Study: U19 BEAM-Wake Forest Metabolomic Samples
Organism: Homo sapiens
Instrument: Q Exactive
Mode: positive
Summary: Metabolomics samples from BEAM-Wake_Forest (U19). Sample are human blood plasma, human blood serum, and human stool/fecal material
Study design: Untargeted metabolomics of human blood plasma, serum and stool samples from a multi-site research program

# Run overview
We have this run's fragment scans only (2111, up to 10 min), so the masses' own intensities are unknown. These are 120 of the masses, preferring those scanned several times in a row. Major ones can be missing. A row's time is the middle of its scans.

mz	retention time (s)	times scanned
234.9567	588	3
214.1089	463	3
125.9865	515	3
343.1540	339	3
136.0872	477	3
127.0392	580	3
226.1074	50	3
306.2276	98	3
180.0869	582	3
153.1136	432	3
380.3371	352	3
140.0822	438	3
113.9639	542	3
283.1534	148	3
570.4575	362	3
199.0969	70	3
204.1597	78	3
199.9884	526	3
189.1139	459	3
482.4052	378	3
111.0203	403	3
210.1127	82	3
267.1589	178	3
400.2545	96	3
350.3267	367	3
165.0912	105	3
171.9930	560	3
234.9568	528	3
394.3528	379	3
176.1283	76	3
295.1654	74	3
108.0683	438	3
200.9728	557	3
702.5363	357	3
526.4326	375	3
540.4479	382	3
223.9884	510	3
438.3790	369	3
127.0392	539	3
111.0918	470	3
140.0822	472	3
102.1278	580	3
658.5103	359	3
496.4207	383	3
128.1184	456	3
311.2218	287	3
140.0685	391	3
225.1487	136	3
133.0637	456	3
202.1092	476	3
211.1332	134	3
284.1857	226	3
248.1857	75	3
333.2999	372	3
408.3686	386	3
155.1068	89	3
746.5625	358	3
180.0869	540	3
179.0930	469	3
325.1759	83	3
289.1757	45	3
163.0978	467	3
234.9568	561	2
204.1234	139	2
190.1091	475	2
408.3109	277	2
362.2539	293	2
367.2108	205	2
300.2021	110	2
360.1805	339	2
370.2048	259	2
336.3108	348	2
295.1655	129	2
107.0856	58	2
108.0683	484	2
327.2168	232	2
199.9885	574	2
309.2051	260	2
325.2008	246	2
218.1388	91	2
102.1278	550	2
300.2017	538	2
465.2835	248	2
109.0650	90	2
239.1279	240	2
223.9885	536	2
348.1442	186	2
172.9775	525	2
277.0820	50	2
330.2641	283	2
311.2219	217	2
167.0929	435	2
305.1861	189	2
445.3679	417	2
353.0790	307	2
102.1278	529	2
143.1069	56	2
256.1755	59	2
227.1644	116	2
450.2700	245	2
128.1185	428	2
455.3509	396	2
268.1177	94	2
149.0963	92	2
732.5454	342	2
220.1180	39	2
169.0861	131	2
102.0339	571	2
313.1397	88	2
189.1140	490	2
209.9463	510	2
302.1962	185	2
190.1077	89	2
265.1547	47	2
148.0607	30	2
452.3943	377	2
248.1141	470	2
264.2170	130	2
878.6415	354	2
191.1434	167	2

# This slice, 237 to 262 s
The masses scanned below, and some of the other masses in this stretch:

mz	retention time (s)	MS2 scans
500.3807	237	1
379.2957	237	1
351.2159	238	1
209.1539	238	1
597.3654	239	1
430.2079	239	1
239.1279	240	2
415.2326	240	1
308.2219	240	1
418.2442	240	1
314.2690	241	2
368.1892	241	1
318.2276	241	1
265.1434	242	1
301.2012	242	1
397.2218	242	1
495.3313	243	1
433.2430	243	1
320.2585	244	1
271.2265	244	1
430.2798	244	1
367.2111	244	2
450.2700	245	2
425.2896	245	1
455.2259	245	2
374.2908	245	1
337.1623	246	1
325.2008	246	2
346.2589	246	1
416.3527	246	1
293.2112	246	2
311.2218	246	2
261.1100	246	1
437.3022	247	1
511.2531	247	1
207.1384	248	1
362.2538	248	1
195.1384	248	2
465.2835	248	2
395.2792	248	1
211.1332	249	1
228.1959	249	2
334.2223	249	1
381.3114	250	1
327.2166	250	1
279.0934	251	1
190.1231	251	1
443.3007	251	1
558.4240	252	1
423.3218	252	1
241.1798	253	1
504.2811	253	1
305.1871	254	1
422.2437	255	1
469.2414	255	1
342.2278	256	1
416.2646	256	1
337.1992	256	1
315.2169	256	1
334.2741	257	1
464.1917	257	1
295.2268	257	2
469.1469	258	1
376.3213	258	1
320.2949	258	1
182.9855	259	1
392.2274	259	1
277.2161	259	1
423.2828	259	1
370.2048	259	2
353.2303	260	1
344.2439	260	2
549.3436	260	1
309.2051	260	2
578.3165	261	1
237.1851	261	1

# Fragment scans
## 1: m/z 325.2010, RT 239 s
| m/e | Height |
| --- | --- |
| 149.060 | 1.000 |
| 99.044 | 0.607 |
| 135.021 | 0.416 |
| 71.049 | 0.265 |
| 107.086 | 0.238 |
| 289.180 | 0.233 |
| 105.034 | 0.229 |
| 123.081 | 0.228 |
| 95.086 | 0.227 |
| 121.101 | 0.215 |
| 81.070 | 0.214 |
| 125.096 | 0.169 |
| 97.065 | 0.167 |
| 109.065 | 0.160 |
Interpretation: Likely formula C18H28O5 ([M+H]+, ion C18H29O5+).
Peak assignments:
- 289.180 = C18H25O3+ loss of 2 H2O
- 149.060 = C9H9O2+
- 125.096 = C8H13O+
- 123.081 = C8H11O+
- 121.101 = C9H13+
- 109.065 = C7H9O+
- 107.086 = C8H11+
- 105.034 = C7H5O+
- 99.044 = C5H7O2+
- 97.065 = C6H9O+
- 95.086 = C7H11+
- 81.070 = C6H9+
- 71.049 = C4H7O+

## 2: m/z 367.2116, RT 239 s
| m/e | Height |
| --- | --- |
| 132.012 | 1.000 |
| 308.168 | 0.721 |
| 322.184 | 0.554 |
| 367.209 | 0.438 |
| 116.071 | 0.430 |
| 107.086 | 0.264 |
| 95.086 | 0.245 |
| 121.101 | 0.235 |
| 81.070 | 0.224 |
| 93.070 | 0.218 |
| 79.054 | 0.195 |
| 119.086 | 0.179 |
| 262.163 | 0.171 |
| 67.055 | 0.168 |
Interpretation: Ion formula probably C20H31O6+. A better scan would help confirm this.
Peak assignments:
- 367.209 = C20H31O6+ precursor
- 121.101 = C9H13+
- 119.086 = C9H11+
- 107.086 = C8H11+
- 95.086 = C7H11+
- 93.070 = C7H9+
- 81.070 = C6H9+
- 79.054 = C6H7+
- 67.055 = C5H7+

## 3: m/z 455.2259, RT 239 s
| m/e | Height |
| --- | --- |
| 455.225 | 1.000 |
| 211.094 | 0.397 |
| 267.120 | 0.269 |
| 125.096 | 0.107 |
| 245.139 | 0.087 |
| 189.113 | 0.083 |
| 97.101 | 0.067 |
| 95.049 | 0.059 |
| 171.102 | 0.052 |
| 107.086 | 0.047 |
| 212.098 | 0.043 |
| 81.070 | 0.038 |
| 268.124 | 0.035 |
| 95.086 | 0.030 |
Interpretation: Ion formula probably C21H36NaO9+.
Peak assignments:
- 455.225 = C21H36NaO9+ precursor
- 267.120 = C12H20NaO5+
- 245.139 = C12H21O5+
- 211.094 = C9H16NaO4+
- 189.113 = C9H17O4+
- 171.102 = C9H15O3+
- 125.096 = C8H13O+
- 107.086 = C8H11+
- 97.101 = C7H13+
- 95.086 = C7H11+
- 95.049 = C6H7O+
- 81.070 = C6H9+

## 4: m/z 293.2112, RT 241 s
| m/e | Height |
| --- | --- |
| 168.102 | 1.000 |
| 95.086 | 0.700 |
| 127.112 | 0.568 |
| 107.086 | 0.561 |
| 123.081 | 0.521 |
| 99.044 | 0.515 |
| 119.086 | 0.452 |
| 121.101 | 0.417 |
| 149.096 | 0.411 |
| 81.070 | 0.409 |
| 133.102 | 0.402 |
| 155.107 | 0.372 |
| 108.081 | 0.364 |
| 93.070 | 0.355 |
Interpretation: Composition C18H29O3+; not identified further.
Peak assignments:
- 155.107 = C9H15O2+
- 149.096 = C10H13O+
- 133.102 = C10H13+
- 127.112 = C8H15O+
- 123.081 = C8H11O+
- 121.101 = C9H13+
- 119.086 = C9H11+
- 107.086 = C8H11+
- 99.044 = C5H7O2+
- 95.086 = C7H11+
- 93.070 = C7H9+
- 81.070 = C6H9+

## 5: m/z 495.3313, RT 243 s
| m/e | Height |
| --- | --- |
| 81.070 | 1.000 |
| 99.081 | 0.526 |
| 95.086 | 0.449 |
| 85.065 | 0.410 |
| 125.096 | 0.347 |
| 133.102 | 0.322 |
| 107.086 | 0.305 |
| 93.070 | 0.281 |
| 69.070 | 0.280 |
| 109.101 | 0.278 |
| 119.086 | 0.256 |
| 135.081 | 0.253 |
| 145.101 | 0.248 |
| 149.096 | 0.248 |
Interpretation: Composition C28H47O7+; not identified further.
Peak assignments:
- 149.096 = C10H13O+
- 145.101 = C11H13+
- 135.081 = C9H11O+
- 133.102 = C10H13+
- 125.096 = C8H13O+
- 119.086 = C9H11+
- 109.101 = C8H13+
- 107.086 = C8H11+
- 99.081 = C6H11O+
- 95.086 = C7H11+
- 93.070 = C7H9+
- 85.065 = C5H9O+
- 81.070 = C6H9+
- 69.070 = C5H9+
Chance of each structure for C28H46O7 [M+H]+:
- Pladienolide A, CCC(O)C(C)C1OC1CC(C)C=CC=C(C)C1OC(=O)CC(O)CCC(C)(O)C(O)C=CC1C 0.10
- CCC(O)C(C)C1OC1CC(C)C=CC=CC1OC(=O)C(C)C(O)CCC(C)(O)C(O)C=CC1C 0.07
- CCC(O)C(C)C1OC1CC(C)(O)C=CC=C(C)C1OC(=O)CC(O)CCC(C)(O)CC=CC1C 0.04
- CCC(O)C(C)C1OC1CC(C)C=CC=C(C)C1OC(=O)CC(O)CCC(C)(O)CCC(=O)C1C 0.03
- none of these 0.76

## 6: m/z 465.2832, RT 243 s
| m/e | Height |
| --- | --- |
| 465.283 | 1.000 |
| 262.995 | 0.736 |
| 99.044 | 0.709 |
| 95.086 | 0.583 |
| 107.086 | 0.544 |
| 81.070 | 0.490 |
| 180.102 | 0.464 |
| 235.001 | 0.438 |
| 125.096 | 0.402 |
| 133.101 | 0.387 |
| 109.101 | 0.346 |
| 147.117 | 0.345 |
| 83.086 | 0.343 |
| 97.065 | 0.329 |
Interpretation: Low-mass fragments fit 147.117 C11H15+, 133.101 C10H13+, 125.096 C8H13O+, 109.101 C8H13+, 107.086 C8H11+, 99.044 C5H7O2+, 97.065 C6H9O+, 95.086 C7H11+, 83.086 C6H11+, 81.070 C6H9+.

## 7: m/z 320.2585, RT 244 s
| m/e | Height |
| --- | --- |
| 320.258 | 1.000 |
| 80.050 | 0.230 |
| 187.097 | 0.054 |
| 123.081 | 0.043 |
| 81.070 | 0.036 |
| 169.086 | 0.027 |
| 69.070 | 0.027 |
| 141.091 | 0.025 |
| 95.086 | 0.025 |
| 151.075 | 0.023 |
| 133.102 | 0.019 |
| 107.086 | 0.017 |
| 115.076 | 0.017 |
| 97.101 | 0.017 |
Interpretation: Composition C20H34NO2+; not identified further.
Peak assignments:
- 320.258 = C20H34NO2+ precursor
- 151.075 = C9H11O2+
- 141.091 = C8H13O2+
- 133.102 = C10H13+
- 123.081 = C8H11O+
- 115.076 = C6H11O2+
- 107.086 = C8H11+
- 97.101 = C7H13+
- 95.086 = C7H11+
- 81.070 = C6H9+
- 80.050 = C5H6N+
- 69.070 = C5H9+
Chance of each structure for C20H34NO2 [M]+:
- 15-pyridin-1-ium-1-ylpentadecanoic acid, O=C(O)CCCCCCCCCCCCCC[n+]1ccccc1 0.26
- none of these 0.74

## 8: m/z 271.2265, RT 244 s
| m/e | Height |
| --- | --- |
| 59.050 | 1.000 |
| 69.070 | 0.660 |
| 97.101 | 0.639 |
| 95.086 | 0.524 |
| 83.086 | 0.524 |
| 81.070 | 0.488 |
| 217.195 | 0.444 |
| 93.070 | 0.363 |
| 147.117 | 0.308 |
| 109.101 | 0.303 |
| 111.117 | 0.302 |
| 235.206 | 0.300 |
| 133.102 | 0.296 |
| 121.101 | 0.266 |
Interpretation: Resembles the [M+H]+ spectrum of FA 18:2;O (m/z 297.2424); the precursor differs by -C2H2. Likely C16H30O3, observed as [M+H]+. Treat the relationship as a lead only.
Peak assignments:
- 235.206 = C16H27O+ loss of 2 H2O
- 217.195 = C16H25+ loss of 3 H2O
- 147.117 = C11H15+
- 133.102 = C10H13+
- 121.101 = C9H13+
- 111.117 = C8H15+
- 109.101 = C8H13+
- 97.101 = C7H13+
- 95.086 = C7H11+
- 93.070 = C7H9+
- 83.086 = C6H11+
- 81.070 = C6H9+
- 69.070 = C5H9+
- 59.050 = C3H7O+

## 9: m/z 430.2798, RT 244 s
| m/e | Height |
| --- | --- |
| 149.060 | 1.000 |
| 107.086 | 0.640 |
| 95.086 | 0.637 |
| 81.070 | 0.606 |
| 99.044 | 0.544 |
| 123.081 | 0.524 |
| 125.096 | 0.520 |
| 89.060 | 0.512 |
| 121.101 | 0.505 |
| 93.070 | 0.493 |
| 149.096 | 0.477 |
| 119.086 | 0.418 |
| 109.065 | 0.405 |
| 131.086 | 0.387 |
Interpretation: Composition C22H40NO7+; not identified further.
Peak assignments:
- 149.096 = C10H13O+
- 149.060 = C9H9O2+
- 131.086 = C10H11+
- 125.096 = C8H13O+
- 123.081 = C8H11O+
- 121.101 = C9H13+
- 119.086 = C9H11+
- 109.065 = C7H9O+
- 107.086 = C8H11+
- 99.044 = C5H7O2+
- 95.086 = C7H11+
- 93.070 = C7H9+
- 89.060 = C4H9O2+
- 81.070 = C6H9+

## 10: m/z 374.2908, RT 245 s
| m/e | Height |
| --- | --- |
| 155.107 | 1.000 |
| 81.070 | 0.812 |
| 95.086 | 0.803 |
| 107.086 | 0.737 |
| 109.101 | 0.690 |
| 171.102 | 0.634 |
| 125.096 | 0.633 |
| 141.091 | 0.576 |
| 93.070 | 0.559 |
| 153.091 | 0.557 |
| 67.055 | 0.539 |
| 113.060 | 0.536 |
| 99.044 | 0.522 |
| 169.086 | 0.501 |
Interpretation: Likely formula C20H36O5 ([M+NH4]+, ion C20H40NO5+).
Peak assignments:
- 171.102 = C9H15O3+
- 169.086 = C9H13O3+
- 155.107 = C9H15O2+
- 153.091 = C9H13O2+
- 141.091 = C8H13O2+
- 125.096 = C8H13O+
- 113.060 = C6H9O2+
- 109.101 = C8H13+
- 107.086 = C8H11+
- 99.044 = C5H7O2+
- 95.086 = C7H11+
- 93.070 = C7H9+
- 81.070 = C6H9+
- 67.055 = C5H7+

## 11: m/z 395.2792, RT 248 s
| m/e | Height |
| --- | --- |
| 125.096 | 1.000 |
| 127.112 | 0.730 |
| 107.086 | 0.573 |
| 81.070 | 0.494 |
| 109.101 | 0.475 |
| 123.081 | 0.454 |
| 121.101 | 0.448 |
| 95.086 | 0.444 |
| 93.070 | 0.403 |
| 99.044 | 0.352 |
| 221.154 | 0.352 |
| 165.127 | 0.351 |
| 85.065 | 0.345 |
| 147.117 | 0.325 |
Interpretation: Composition C23H39O5+; not identified further.
Peak assignments:
- 221.154 = C14H21O2+
- 165.127 = C11H17O+
- 147.117 = C11H15+
- 127.112 = C8H15O+
- 125.096 = C8H13O+
- 123.081 = C8H11O+
- 121.101 = C9H13+
- 109.101 = C8H13+
- 107.086 = C8H11+
- 99.044 = C5H7O2+
- 95.086 = C7H11+
- 93.070 = C7H9+
- 85.065 = C5H9O+
- 81.070 = C6H9+

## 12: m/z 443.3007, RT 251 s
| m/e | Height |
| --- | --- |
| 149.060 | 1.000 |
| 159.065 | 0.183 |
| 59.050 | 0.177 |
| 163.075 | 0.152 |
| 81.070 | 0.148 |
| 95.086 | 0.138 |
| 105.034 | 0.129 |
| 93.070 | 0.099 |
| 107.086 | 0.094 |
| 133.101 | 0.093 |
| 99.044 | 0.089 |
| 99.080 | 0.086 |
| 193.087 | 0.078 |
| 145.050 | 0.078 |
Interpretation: Ion formula probably C24H43O7+. A better scan would help confirm this.
Peak assignments:
- 193.087 = C11H13O3+
- 163.075 = C10H11O2+
- 159.065 = C7H11O4+
- 149.060 = C9H9O2+
- 145.050 = C6H9O4+
- 133.101 = C10H13+
- 107.086 = C8H11+
- 105.034 = C7H5O+
- 99.080 = C6H11O+
- 99.044 = C5H7O2+
- 95.086 = C7H11+
- 93.070 = C7H9+
- 81.070 = C6H9+
- 59.050 = C3H7O+

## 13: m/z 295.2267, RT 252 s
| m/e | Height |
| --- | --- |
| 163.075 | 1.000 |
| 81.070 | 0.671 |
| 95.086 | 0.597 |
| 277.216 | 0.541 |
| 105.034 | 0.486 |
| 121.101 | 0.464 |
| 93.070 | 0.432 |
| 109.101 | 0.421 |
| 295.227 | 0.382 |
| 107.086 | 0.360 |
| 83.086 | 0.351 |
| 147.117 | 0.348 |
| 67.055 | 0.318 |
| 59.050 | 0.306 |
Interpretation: Composition C18H31O3+; not identified further.
Peak assignments:
- 295.227 = C18H31O3+ precursor
- 277.216 = C18H29O2+ loss of H2O
- 147.117 = C11H15+
- 121.101 = C9H13+
- 109.101 = C8H13+
- 107.086 = C8H11+
- 105.034 = C7H5O+
- 95.086 = C7H11+
- 93.070 = C7H9+
- 83.086 = C6H11+
- 81.070 = C6H9+
- 67.055 = C5H7+
- 59.050 = C3H7O+

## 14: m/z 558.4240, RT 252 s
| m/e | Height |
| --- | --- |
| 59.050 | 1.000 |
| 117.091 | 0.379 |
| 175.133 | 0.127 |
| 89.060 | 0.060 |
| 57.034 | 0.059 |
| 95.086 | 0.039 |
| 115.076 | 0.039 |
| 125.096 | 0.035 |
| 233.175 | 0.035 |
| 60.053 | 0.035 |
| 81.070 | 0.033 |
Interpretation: Low-mass fragments fit 117.091 C6H13O2+, 89.060 C4H9O2+, 59.050 C3H7O+, 57.034 C3H5O+.

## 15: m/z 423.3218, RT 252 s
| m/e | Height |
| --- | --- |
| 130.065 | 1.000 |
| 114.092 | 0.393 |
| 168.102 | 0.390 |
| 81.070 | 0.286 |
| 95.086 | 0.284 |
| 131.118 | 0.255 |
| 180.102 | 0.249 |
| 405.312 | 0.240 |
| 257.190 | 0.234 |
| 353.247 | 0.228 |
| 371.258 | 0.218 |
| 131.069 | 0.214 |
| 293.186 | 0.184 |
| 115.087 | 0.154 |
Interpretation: Ion formula probably C24H43N2O4+. A better scan would help confirm this.
Peak assignments:
- 405.312 = C24H41N2O3+ loss of H2O
- 293.186 = C16H25N2O3+
- 180.102 = C10H14NO2+
- 168.102 = C9H14NO2+
- 131.118 = C6H15N2O+
- 130.065 = C9H8N+
- 115.087 = C5H11N2O+
- 114.092 = C6H12NO+
- 95.086 = C7H11+
- 81.070 = C6H9+

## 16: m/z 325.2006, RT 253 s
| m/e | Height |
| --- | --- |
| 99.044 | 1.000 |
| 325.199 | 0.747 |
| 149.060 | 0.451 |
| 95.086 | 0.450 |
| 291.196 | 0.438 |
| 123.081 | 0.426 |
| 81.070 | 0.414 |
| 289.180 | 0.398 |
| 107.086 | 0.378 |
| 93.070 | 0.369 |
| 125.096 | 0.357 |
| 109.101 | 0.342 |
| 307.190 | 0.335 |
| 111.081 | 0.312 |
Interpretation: Losses from the precursor: H2O to 307.190, 2 H2O to 289.180. Low-mass fragments fit 125.096 C8H13O+, 123.081 C8H11O+, 111.081 C7H11O+, 109.101 C8H13+, 107.086 C8H11+, 99.044 C5H7O2+, 95.086 C7H11+, 93.070 C7H9+, 81.070 C6H9+.

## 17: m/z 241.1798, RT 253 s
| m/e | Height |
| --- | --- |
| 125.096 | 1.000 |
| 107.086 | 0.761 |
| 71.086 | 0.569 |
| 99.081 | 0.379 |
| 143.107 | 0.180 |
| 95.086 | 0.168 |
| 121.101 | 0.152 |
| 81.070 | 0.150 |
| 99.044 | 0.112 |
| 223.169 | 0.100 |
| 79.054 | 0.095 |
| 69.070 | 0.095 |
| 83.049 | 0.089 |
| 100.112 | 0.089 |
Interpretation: Level 3: related to FA 18:3;O, with -C4H6 (-54.0470 Da). Likely C14H24O3, observed as [M+H]+. The link is tentative.
Peak assignments:
- 223.169 = C14H23O2+ loss of H2O
- 125.096 = C8H13O+
- 121.101 = C9H13+
- 107.086 = C8H11+
- 99.081 = C6H11O+
- 95.086 = C7H11+
- 83.049 = C5H7O+
- 81.070 = C6H9+
- 79.054 = C6H7+
- 71.086 = C5H11+
- 69.070 = C5H9+

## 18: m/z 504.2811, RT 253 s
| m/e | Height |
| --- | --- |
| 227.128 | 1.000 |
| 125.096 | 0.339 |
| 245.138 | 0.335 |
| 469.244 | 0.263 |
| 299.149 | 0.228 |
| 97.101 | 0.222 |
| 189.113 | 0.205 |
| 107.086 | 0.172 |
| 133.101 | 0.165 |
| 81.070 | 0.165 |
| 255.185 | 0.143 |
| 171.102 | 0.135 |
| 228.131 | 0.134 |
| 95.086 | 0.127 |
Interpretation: Losses from the precursor: H2O + NH3 to 469.244. Low-mass fragments fit 171.102 C9H15O3+, 133.101 C10H13+, 125.096 C8H13O+, 107.086 C8H11+, 97.101 C7H13+, 95.086 C7H11+, 81.070 C6H9+.

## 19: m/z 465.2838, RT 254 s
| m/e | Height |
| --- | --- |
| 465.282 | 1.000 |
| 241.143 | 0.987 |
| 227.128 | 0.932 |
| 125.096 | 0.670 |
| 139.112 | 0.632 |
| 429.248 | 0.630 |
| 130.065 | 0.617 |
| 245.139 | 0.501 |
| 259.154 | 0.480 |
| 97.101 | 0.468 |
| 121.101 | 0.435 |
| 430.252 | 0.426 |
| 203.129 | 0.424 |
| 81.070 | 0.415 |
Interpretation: Low-mass fragments fit 139.112 C9H15O+, 130.065 C9H8N+, 125.096 C8H13O+, 121.101 C9H13+, 97.101 C7H13+, 81.070 C6H9+.

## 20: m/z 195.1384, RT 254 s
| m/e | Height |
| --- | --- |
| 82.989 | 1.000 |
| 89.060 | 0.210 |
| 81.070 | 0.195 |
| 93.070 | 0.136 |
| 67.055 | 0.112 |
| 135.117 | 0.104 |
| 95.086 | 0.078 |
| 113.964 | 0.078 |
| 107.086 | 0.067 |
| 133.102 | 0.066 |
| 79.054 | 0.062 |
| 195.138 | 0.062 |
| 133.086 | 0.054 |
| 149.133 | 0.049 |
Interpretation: Composition C12H19O2+; not identified further. Some main peaks are unassigned, so the spectrum may be mixed.

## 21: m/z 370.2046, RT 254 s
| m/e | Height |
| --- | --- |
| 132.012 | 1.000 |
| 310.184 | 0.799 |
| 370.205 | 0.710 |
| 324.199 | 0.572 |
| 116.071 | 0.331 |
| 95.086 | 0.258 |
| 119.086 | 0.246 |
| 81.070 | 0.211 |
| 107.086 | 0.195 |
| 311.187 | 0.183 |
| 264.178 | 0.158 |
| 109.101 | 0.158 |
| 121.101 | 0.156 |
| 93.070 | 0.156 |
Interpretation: Likely formula C19H31NO4S ([M+H]+, ion C19H32NO4S+). Likely class: Carboxylic acids and derivatives.
Peak assignments:
- 370.205 = C19H32NO4S+ precursor
- 324.199 = C18H30NO2S+ loss of CH2O2
- 310.184 = C17H28NO2S+ loss of C2H4O2
- 264.178 = C16H26NS+
- 132.012 = C4H6NO2S+
- 121.101 = C9H13+
- 119.086 = C9H11+
- 116.071 = C5H10NO2+
- 109.101 = C8H13+
- 107.086 = C8H11+
- 95.086 = C7H11+
- 93.070 = C7H9+
- 81.070 = C6H9+

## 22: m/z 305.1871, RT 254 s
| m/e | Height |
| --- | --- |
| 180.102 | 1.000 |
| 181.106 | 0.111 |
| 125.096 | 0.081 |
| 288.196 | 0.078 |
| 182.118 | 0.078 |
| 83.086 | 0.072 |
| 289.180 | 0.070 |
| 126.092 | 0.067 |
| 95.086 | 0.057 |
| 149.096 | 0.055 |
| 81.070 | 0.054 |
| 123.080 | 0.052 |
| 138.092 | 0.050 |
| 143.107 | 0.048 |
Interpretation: Low-mass fragments fit 149.096 C10H13O+, 126.092 C7H12NO+, 125.096 C8H13O+, 123.080 C8H11O+, 95.086 C7H11+, 83.086 C6H11+, 81.070 C6H9+.

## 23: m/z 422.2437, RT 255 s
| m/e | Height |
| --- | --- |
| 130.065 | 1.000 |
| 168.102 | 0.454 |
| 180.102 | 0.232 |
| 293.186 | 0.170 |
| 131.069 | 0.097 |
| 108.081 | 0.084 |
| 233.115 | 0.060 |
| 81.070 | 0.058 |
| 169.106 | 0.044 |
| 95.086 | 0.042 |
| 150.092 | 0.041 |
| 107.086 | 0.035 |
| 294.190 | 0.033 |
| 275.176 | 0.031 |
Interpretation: Likely formula C25H31N3O3 ([M+H]+, ion C25H32N3O3+).
Peak assignments:
- 293.186 = C16H25N2O3+
- 180.102 = C10H14NO2+
- 168.102 = C9H14NO2+
- 150.092 = C9H12NO+
- 130.065 = C9H8N+
- 108.081 = C7H10N+
- 95.086 = C7H11+
- 81.070 = C6H9+

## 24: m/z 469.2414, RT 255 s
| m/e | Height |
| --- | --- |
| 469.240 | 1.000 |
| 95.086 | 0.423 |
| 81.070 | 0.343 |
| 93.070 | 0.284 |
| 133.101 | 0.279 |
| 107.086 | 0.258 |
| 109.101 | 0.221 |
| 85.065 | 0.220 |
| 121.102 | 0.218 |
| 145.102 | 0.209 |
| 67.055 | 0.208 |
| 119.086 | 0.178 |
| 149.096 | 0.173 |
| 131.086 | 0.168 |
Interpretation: Likely formula C22H38O9 ([M+Na]+, ion C22H38NaO9+). A better scan would help confirm this.
Peak assignments:
- 469.240 = C22H38NaO9+ precursor
- 149.096 = C10H13O+
- 145.102 = C11H13+
- 133.101 = C10H13+
- 131.086 = C10H11+
- 121.102 = C9H13+
- 119.086 = C9H11+
- 109.101 = C8H13+
- 107.086 = C8H11+
- 95.086 = C7H11+
- 93.070 = C7H9+
- 85.065 = C5H9O+
- 81.070 = C6H9+
- 67.055 = C5H7+

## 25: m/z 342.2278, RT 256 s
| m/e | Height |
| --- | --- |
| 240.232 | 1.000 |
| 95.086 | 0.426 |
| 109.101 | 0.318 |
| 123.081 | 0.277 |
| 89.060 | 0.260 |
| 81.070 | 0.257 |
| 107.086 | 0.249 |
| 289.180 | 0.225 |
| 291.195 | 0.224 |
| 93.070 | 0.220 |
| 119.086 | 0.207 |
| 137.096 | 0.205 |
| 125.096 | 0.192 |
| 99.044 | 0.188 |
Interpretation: Composition C18H32NO5+; not identified further.
Peak assignments:
- 289.180 = C18H25O3+ loss of 2 H2O + NH3
- 240.232 = C15H30NO+
- 137.096 = C9H13O+
- 125.096 = C8H13O+
- 123.081 = C8H11O+
- 119.086 = C9H11+
- 109.101 = C8H13+
- 107.086 = C8H11+
- 99.044 = C5H7O2+
- 95.086 = C7H11+
- 93.070 = C7H9+
- 81.070 = C6H9+

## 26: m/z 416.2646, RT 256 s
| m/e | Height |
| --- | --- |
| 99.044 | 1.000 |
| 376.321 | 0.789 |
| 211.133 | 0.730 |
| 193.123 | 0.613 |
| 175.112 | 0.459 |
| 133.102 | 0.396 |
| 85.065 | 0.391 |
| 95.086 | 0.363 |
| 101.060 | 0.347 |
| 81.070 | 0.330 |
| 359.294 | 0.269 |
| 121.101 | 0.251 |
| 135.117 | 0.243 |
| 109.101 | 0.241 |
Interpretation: Likely formula C21H34O7 ([M+NH4]+, ion C21H38NO7+). A better scan would help confirm this.
Peak assignments:
- 211.133 = C12H19O3+
- 193.123 = C12H17O2+
- 175.112 = C12H15O+
- 135.117 = C10H15+
- 133.102 = C10H13+
- 121.101 = C9H13+
- 109.101 = C8H13+
- 101.060 = C5H9O2+
- 99.044 = C5H7O2+
- 95.086 = C7H11+
- 85.065 = C5H9O+
- 81.070 = C6H9+

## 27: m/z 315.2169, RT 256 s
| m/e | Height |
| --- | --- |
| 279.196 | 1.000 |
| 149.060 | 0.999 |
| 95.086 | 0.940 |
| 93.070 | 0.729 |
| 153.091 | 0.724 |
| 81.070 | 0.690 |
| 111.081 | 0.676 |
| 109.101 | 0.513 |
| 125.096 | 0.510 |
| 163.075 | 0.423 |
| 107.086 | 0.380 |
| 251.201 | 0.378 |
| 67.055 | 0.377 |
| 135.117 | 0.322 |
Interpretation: Composition C17H31O5+; not identified further.
Peak assignments:
- 279.196 = C17H27O3+ loss of 2 H2O
- 251.201 = C16H27O2+ loss of CH2O2 + H2O
- 163.075 = C10H11O2+
- 153.091 = C9H13O2+
- 149.060 = C9H9O2+
- 135.117 = C10H15+
- 125.096 = C8H13O+
- 111.081 = C7H11O+
- 109.101 = C8H13+
- 107.086 = C8H11+
- 95.086 = C7H11+
- 93.070 = C7H9+
- 81.070 = C6H9+
- 67.055 = C5H7+

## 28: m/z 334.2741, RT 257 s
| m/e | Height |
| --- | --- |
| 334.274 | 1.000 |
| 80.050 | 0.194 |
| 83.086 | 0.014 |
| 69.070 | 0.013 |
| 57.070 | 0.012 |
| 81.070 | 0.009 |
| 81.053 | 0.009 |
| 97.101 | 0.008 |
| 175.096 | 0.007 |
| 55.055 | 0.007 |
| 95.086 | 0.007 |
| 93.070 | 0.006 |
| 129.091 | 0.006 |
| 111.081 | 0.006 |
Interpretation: [M]+ of C21H36NO2; probably 16-pyridin-1-ium-1-ylhexadecanoic acid, O=C(O)CCCCCCCCCCCCCCC[n+]1ccccc1 or a near isomer.
Peak assignments:
- 334.274 = C21H36NO2+ precursor
- 97.101 = C7H13+
- 83.086 = C6H11+
- 81.070 = C6H9+
- 80.050 = C5H6N+
- 69.070 = C5H9+
- 57.070 = C4H9+

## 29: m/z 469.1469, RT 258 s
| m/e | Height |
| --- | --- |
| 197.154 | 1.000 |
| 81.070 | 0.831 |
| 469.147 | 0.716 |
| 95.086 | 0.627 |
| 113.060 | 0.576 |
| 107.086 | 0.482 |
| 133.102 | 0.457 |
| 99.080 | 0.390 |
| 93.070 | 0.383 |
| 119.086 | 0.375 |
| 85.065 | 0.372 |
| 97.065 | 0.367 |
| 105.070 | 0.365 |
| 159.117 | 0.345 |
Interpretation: Likely formula C23H26O9 ([M+Na]+, ion C23H26NaO9+). This ion alone may not settle the call.
Peak assignments:
- 469.147 = C23H26NaO9+ precursor
- 197.154 = C12H21O2+
- 159.117 = C12H15+
- 133.102 = C10H13+
- 119.086 = C9H11+
- 113.060 = C6H9O2+
- 107.086 = C8H11+
- 105.070 = C8H9+
- 99.080 = C6H11O+
- 97.065 = C6H9O+
- 95.086 = C7H11+
- 93.070 = C7H9+
- 85.065 = C5H9O+
- 81.070 = C6H9+

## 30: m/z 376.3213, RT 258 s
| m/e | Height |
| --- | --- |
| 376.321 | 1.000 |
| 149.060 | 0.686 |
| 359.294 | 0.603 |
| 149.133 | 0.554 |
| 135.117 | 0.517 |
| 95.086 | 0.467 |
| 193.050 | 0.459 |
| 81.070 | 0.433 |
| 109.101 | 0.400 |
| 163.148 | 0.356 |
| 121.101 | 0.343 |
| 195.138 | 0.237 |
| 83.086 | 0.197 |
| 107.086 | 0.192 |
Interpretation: Ion formula probably C24H42NO2+.
Peak assignments:
- 376.321 = C24H42NO2+ precursor
- 359.294 = C24H39O2+ loss of NH3
- 195.138 = C12H19O2+
- 163.148 = C12H19+
- 149.133 = C11H17+
- 149.060 = C9H9O2+
- 135.117 = C10H15+
- 121.101 = C9H13+
- 109.101 = C8H13+
- 107.086 = C8H11+
- 95.086 = C7H11+
- 83.086 = C6H11+
- 81.070 = C6H9+

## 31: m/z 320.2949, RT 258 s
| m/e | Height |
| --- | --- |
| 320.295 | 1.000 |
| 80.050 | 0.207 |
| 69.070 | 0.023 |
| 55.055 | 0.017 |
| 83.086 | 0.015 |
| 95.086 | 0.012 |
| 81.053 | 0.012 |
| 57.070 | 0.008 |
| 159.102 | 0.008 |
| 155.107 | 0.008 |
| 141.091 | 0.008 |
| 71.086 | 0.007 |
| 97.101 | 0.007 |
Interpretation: Likely formula C21H38NO ([M]+, ion C21H38NO+).
Peak assignments:
- 320.295 = C21H38NO+ precursor
- 95.086 = C7H11+
- 83.086 = C6H11+
- 80.050 = C5H6N+
- 69.070 = C5H9+
- 57.070 = C4H9+
- 55.055 = C4H7+
Chance of each structure for C21H38NO [M]+:
- 16-pyridin-1-ium-1-ylhexadecan-1-ol, OCCCCCCCCCCCCCCCC[n+]1ccccc1 0.16
- none of these 0.84

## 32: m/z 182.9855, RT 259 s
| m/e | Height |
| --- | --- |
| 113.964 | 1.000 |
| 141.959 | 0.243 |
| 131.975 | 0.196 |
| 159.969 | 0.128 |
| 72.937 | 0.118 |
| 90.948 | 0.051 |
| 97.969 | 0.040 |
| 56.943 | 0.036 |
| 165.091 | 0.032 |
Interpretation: Reads as inorganic or metal-containing ion.

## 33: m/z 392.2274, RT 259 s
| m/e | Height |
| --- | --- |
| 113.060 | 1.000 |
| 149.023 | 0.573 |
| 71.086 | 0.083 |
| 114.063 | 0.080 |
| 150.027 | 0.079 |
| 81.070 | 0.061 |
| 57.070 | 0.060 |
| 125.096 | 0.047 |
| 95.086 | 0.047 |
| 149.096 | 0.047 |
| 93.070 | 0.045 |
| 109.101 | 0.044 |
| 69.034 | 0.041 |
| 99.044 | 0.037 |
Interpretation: [M+NH4]+ of C18H30O8; best candidate, uncertain: C=C(C)C(=O)OCCOCCOCCOCCOCCOC(=O)C(=C)C.
Peak assignments:
- 149.096 = C10H13O+
- 149.023 = C8H5O3+
- 125.096 = C8H13O+
- 113.060 = C6H9O2+
- 109.101 = C8H13+
- 95.086 = C7H11+
- 93.070 = C7H9+
- 81.070 = C6H9+
- 71.086 = C5H11+
- 69.034 = C4H5O+
- 57.070 = C4H9+
Chance of each structure for C18H30O8 [M+NH4]+:
- C=C(C)C(=O)OCCOCCOCCOCCOCCOC(=O)C(=C)C 0.69
- none of these 0.31

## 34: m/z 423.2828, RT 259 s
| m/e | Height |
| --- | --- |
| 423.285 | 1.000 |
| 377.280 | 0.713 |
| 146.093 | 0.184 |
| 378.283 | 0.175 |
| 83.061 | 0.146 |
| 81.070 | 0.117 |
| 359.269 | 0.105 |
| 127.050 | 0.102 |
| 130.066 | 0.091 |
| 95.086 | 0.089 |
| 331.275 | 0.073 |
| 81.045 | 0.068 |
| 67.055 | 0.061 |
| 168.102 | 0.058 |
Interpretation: Low-mass fragments fit 146.093 C5H12N3O2+, 130.066 C9H8N+, 127.050 C5H7N2O2+, 95.086 C7H11+, 83.061 C4H7N2+, 81.070 C6H9+, 81.045 C4H5N2+, 67.055 C5H7+.

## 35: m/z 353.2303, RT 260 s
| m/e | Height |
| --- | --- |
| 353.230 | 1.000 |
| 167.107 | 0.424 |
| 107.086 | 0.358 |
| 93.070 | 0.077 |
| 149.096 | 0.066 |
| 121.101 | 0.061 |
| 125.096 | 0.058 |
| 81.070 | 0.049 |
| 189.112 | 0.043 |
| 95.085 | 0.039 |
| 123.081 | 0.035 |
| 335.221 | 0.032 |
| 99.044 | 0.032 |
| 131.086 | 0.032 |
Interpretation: Tentatively the lipid FA 18:1;O3 (C18H34O5, [M+Na]+). A better scan would help confirm this.
Peak assignments:
- 353.230 = C18H34NaO5+ precursor
- 335.221 = C18H32NaO4+ loss of H2O
- 189.112 = C9H17O4+
- 167.107 = C10H15O2+
- 149.096 = C10H13O+
- 131.086 = C10H11+
- 125.096 = C8H13O+
- 123.081 = C8H11O+
- 121.101 = C9H13+
- 107.086 = C8H11+
- 99.044 = C5H7O2+
- 95.085 = C7H11+
- 93.070 = C7H9+
- 81.070 = C6H9+

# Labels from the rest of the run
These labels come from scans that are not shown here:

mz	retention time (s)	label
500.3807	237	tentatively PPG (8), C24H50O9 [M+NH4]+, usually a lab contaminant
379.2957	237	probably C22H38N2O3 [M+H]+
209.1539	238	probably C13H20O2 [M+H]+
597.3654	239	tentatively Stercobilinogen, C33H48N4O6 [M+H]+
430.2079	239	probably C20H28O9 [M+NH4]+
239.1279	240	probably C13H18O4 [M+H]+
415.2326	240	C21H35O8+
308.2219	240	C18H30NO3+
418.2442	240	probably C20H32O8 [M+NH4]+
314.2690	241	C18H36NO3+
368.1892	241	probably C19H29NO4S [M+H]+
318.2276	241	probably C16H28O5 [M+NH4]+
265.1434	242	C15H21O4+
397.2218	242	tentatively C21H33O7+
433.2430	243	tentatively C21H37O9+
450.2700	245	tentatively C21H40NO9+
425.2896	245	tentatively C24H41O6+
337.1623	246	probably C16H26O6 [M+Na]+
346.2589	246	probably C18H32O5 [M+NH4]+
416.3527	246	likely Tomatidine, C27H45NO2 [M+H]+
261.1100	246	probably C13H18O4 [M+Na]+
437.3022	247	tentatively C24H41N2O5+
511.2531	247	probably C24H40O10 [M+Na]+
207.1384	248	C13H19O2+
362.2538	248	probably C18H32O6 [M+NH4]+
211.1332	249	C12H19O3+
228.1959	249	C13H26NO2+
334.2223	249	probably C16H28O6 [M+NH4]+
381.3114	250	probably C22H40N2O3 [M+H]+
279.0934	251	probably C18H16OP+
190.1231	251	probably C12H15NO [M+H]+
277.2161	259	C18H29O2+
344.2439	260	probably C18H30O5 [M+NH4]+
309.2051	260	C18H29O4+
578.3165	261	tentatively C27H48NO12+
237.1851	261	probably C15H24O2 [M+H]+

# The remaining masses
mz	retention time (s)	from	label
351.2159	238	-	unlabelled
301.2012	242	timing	probably [M+H]+ of the molecule that gives 318.2276 (C16H28O5)
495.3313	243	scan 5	C28H47O7+
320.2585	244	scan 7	C20H34NO2+
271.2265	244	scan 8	probably C16H30O3 [M+H]+
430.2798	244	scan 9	C22H40NO7+
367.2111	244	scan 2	tentatively C20H31O6+
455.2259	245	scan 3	tentatively C21H36NaO9+
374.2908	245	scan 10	probably C20H36O5 [M+NH4]+
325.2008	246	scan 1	probably C18H28O5 [M+H]+
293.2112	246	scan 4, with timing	probably [M+H-2H2O]+ of the molecule that gives 346.2589 (C18H32O5)
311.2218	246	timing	probably [M+H-H2O]+ of the molecule that gives 346.2589 (C18H32O5)
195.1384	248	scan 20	probably C12H19O2+ (the spectrum may be mixed)
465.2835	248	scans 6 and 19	unlabelled
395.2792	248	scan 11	C23H39O5+
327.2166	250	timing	probably [M+H-H2O]+ of the molecule that gives 362.2538 (C18H32O6)
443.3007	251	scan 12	tentatively C24H43O7+
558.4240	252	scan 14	unlabelled
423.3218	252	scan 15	tentatively C24H43N2O4+
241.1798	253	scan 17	probably C14H24O3 [M+H]+
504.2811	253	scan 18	unlabelled
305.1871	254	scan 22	unlabelled
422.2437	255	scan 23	probably C25H31N3O3 [M+H]+
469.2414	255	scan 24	probably C22H38O9 [M+Na]+
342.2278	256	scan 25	C18H32NO5+
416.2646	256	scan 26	probably C21H34O7 [M+NH4]+
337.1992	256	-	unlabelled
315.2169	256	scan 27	C17H31O5+
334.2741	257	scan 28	likely 16-pyridin-1-ium-1-ylhexadecanoic acid or an isomer, C21H36NO2 [M]+
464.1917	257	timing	probably [M+NH4]+ of the molecule that gives 469.1469 (C23H26O9)
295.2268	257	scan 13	C18H31O3+
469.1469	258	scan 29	probably C23H26O9 [M+Na]+
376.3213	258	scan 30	tentatively C24H42NO2+
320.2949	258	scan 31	probably C21H38NO [M]+
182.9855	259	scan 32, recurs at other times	probably an inorganic or metal-containing ion (perhaps background, or a peak's tail)
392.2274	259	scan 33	tentatively C=C(C)C(=O)OCCOCCOCCOCCOCCOC(=O)C(=C)C, C18H30O8 [M+NH4]+, usually a lab contaminant
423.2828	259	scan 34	unlabelled
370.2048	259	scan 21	probably C19H31NO4S [M+H]+
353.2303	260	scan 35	tentatively FA 18:1;O3, C18H34O5 [M+Na]+
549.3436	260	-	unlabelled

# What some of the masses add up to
- At 241 s, 2 masses probably come from one molecule, C16H28O5: 318.2276 [M+NH4]+ and 301.2012 [M+H]+.
- At 246 s, 3 masses probably come from one molecule, C18H32O5: 346.2589 [M+NH4]+, 311.2218 [M+H-H2O]+ and 293.2112 [M+H-2H2O]+.
- At 248 s, 2 masses probably come from one molecule, C18H32O6: 362.2538 [M+NH4]+ and 327.2166 [M+H-H2O]+.
- At 258 s, 2 masses probably come from one molecule, C23H26O9: 469.1469 [M+Na]+ and 464.1917 [M+NH4]+.